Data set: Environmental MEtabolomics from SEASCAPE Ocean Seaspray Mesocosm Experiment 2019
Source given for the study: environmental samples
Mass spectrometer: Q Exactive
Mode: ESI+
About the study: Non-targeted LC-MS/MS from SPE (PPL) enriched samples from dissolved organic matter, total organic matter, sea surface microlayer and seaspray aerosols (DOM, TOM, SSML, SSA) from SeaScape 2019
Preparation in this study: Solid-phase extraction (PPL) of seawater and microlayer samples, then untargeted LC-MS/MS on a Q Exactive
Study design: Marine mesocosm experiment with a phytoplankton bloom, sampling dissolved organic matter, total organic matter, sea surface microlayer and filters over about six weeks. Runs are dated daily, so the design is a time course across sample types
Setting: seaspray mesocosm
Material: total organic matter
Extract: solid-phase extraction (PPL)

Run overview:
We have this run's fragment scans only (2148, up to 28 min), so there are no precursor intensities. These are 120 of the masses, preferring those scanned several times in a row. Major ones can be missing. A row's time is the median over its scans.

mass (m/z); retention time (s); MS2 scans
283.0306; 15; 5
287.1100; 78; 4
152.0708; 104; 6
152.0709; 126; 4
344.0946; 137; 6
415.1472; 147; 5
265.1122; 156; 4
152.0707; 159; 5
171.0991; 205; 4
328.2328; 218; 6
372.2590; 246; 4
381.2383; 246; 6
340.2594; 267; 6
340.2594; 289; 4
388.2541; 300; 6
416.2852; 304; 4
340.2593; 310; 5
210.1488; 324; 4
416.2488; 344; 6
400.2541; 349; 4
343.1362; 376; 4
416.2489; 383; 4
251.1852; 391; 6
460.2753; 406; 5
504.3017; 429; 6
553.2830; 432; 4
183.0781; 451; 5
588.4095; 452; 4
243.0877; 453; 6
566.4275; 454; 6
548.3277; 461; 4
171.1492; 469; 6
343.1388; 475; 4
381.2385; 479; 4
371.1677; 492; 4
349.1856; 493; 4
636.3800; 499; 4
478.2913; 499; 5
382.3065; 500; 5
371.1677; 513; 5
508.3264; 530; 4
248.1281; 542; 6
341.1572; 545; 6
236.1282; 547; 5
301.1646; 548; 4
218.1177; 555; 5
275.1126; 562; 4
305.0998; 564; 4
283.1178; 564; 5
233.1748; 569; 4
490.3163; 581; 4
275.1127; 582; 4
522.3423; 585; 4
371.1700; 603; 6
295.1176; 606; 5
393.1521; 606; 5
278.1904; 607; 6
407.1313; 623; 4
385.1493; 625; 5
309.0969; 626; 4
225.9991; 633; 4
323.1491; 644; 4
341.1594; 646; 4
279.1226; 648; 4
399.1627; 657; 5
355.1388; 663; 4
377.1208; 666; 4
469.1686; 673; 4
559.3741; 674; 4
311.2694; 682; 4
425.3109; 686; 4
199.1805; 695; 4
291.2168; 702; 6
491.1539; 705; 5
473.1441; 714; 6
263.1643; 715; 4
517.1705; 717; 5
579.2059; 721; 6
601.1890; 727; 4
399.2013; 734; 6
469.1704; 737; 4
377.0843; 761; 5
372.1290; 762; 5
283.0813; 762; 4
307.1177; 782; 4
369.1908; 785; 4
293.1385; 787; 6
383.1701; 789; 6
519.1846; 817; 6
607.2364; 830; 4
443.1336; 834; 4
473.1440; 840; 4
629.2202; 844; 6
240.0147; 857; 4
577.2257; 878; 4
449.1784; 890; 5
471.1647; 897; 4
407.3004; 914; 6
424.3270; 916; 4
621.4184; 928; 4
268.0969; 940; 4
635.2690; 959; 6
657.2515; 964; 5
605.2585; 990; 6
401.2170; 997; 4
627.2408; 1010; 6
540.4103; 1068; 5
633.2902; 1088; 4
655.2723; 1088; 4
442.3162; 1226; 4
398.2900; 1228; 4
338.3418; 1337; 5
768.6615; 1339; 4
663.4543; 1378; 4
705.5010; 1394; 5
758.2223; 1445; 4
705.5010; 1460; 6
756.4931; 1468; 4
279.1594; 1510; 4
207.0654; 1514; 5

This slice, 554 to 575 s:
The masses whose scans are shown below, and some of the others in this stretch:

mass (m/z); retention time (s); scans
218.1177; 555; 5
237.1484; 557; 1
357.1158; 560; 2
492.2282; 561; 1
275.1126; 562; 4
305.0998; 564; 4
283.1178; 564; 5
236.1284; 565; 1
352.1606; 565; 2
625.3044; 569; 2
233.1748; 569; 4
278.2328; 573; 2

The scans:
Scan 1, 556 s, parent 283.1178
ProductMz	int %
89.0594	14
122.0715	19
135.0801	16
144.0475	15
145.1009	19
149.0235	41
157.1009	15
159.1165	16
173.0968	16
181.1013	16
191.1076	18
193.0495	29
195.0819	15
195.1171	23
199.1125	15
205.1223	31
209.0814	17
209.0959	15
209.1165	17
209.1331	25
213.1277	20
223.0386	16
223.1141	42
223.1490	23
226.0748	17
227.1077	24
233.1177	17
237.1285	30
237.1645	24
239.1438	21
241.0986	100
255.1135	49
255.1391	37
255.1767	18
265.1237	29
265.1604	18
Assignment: Probably not a sample metabolite as such: calcium adduct ion, CaC9H22N3O3Na+. Confidence 0.57.

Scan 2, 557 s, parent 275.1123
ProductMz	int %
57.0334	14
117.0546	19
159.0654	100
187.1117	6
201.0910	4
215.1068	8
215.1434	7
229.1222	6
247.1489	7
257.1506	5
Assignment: Ion formula probably C12H19O7+. Confidence 0.57.
Possible structures for C12H18O7 [M+H]+ (probability):
2,3-diacetyloxypropyl 4-oxopentanoate, CC(=O)CCC(=O)OCC(COC(C)=O)OC(C)=O (0.09)
CC(=O)CCC(=O)OC(COC(C)=O)COC(C)=O (in silico) (0.08)
not listed (0.83)
Fragment ions:
m/z 57.0334 C3H5O+
m/z 117.0546 C5H9O3+
m/z 159.0654 C7H11O4+

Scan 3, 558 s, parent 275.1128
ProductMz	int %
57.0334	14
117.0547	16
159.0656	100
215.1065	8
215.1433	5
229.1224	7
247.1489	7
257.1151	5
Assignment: Ion formula probably C12H19O7+. Confidence 0.57.
Possible structures for C12H18O7 [M+H]+ (probability):
2,3-diacetyloxypropyl 4-oxopentanoate, CC(=O)CCC(=O)OCC(COC(C)=O)OC(C)=O (0.09)
CC(=O)CCC(=O)OC(COC(C)=O)COC(C)=O (in silico) (0.08)
not listed (0.83)
Fragment ions:
m/z 57.0334 C3H5O+
m/z 117.0547 C5H9O3+
m/z 159.0656 C7H11O4+

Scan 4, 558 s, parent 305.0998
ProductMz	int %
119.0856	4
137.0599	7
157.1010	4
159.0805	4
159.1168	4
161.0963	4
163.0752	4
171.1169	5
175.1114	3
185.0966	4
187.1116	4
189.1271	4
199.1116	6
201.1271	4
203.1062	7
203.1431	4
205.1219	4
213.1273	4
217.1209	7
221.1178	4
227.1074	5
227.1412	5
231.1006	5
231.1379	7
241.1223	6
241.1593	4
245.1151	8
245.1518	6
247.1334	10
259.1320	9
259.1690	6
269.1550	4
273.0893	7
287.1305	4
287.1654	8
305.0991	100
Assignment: Ion formula probably C14H18NaO6+. A better scan would help confirm this.

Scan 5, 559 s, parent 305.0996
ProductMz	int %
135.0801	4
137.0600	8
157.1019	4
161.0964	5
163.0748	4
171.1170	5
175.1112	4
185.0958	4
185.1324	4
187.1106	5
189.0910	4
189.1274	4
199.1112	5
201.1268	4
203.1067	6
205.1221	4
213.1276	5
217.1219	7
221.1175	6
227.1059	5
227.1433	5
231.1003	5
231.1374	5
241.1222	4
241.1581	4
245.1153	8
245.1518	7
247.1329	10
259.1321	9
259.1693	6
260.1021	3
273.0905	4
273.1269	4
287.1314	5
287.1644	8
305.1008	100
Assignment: Ion formula probably C14H18NaO6+. A better scan would help confirm this.

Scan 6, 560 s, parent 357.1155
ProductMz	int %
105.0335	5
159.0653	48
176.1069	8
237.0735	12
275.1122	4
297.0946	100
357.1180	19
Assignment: Ion C14H22NaO9+, likely [M+Na]+ of C14H22O9; structure open. Confidence 0.98.
Possible structures for C14H22O9 [M+Na]+ (probability):
[2-acetyloxy-3-(2,3-diacetyloxypropoxy)propyl] acetate, CC(=O)OCC(COCC(COC(C)=O)OC(C)=O)OC(C)=O (0.43)
CC(=O)OCC(COC(C)=O)OCC(COC(C)=O)OC(C)=O (0.13)
CC(=O)OCC(COC(C)=O)OC(COC(C)=O)COC(C)=O (0.09)
not listed (0.35)
Fragment ions:
m/z 105.0335 C7H5O+
m/z 159.0653 C7H11O4+
m/z 237.0735 C10H14NaO5+
m/z 275.1122 C12H19O7+ loss of C2H3NaO2
m/z 297.0946 C12H18NaO7+ loss of C2H4O2
m/z 357.1180 C14H22NaO9+ (precursor)

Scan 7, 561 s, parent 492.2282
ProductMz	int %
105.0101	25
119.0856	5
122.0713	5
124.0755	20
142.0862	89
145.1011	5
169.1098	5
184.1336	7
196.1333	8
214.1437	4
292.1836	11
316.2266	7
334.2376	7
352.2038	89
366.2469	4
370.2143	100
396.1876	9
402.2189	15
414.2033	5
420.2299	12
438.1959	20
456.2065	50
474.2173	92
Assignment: Neutral losses: H2O to 474.2173, 2 H2O to 456.2065, 3 H2O to 438.1959. Small ions: 142.0862 C7H12NO2+, 124.0755 C7H10NO+, 122.0713 C6H8N3+, 119.0856 C9H11+. Formula: undetermined. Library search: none.

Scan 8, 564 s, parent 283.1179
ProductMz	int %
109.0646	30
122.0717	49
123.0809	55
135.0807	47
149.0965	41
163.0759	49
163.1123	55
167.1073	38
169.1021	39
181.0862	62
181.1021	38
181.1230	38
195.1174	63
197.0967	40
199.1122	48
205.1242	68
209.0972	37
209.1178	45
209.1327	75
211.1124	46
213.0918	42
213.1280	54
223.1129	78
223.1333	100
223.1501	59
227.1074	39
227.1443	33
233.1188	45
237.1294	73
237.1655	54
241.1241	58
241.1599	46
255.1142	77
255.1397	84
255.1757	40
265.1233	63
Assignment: Ion formula probably C14H19O6+. A better scan would help confirm this.

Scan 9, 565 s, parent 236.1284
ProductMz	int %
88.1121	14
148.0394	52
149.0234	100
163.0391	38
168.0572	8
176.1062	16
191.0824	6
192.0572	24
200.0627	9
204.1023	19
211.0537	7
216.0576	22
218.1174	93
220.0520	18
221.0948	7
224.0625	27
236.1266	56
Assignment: Ion C13H18NO3+, likely [M+H]+ of C13H17NO3; structure open. Confidence 0.97.
Possible structures for C13H17NO3 [M+H]+ (probability):
2-(3-methylbutylcarbamoyl)benzoic acid, CC(C)CCNC(=O)c1ccccc1C(=O)O (0.14)
2-(2-methylbutylcarbamoyl)benzoic acid, CCC(C)CNC(=O)c1ccccc1C(=O)O (0.13)
not listed (0.73)
Fragment ions:
m/z 88.1121 C5H14N+
m/z 148.0394 C8H6NO2+ loss of C5H12O
m/z 149.0234 C8H5O3+ loss of C5H13N
m/z 163.0391 C9H7O3+ loss of C4H11N
m/z 176.1062 C11H14NO+ loss of C2H4O2
m/z 204.1023 C12H14NO2+ loss of CH4O
m/z 218.1174 C13H16NO2+ loss of H2O
m/z 236.1266 C13H18NO3+ (precursor)

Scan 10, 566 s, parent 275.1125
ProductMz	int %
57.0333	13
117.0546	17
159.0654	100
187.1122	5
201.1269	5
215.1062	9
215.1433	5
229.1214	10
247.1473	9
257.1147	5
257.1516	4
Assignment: Ion formula probably C12H19O7+. Confidence 0.57.
Possible structures for C12H18O7 [M+H]+ (probability):
2,3-diacetyloxypropyl 4-oxopentanoate, CC(=O)CCC(=O)OCC(COC(C)=O)OC(C)=O (0.09)
CC(=O)CCC(=O)OC(COC(C)=O)COC(C)=O (in silico) (0.08)
not listed (0.83)
Fragment ions:
m/z 57.0333 C3H5O+
m/z 117.0546 C5H9O3+
m/z 159.0654 C7H11O4+

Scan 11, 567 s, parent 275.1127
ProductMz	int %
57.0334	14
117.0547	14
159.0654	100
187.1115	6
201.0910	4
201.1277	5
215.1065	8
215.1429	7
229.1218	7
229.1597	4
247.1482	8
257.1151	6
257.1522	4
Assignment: Ion formula probably C12H19O7+. Confidence 0.57.
Possible structures for C12H18O7 [M+H]+ (probability):
2,3-diacetyloxypropyl 4-oxopentanoate, CC(=O)CCC(=O)OCC(COC(C)=O)OC(C)=O (0.09)
CC(=O)CCC(=O)OC(COC(C)=O)COC(C)=O (in silico) (0.08)
not listed (0.83)
Fragment ions:
m/z 57.0334 C3H5O+
m/z 117.0547 C5H9O3+
m/z 159.0654 C7H11O4+

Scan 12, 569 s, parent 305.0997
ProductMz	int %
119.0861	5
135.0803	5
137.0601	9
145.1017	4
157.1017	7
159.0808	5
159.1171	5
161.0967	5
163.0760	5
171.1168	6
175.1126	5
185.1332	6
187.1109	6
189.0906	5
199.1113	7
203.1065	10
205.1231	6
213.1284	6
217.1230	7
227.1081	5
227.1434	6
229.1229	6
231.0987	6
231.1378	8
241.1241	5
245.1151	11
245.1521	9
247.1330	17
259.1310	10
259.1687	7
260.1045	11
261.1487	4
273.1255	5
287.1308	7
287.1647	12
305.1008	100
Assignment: Ion formula probably C14H18NaO6+. A better scan would help confirm this.

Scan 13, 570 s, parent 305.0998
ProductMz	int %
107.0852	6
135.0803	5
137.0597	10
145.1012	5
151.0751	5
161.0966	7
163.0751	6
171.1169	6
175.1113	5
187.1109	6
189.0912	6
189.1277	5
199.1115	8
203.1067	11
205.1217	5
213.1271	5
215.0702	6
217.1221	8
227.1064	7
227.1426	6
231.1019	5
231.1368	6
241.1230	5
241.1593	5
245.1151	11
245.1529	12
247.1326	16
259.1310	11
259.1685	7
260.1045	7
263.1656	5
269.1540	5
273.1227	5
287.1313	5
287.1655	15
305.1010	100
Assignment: Ion formula probably C14H18NaO6+. A better scan would help confirm this.

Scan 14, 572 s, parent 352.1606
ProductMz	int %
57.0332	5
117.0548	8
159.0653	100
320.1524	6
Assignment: Ion C14H26NO9+, likely [M+NH4]+ of C14H22O9; structure open. Confidence 0.98.
Possible structures for C14H22O9 [M+NH4]+ (probability):
[2-acetyloxy-3-(2,3-diacetyloxypropoxy)propyl] acetate, CC(=O)OCC(COCC(COC(C)=O)OC(C)=O)OC(C)=O (0.19)
CC(=O)OCC(COC(C)=O)OC(COC(C)=O)COC(C)=O (0.11)
CC(=O)OCC(COC(C)=O)OCC(COC(C)=O)OC(C)=O (0.04)
not listed (0.66)
Fragment ions:
m/z 57.0332 C3H5O+
m/z 117.0548 C5H9O3+
m/z 159.0653 C7H11O4+

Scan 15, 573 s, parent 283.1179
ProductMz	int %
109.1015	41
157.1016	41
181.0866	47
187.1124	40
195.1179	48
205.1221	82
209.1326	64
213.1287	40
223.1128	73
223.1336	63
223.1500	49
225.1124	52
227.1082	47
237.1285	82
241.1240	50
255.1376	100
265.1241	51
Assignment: Ion formula probably C14H19O6+. A better scan would help confirm this.

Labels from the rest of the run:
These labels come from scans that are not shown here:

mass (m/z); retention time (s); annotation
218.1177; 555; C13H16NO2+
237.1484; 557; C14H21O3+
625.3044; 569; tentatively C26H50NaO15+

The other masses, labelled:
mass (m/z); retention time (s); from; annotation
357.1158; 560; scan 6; probably C14H22O9 [M+Na]+
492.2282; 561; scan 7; unlabelled
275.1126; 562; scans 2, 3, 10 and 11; tentatively C12H19O7+
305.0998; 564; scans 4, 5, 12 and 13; tentatively C14H18NaO6+
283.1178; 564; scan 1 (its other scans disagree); probably a calcium adduct ion
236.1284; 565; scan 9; probably C13H17NO3 [M+H]+
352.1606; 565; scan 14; probably C14H22O9 [M+NH4]+
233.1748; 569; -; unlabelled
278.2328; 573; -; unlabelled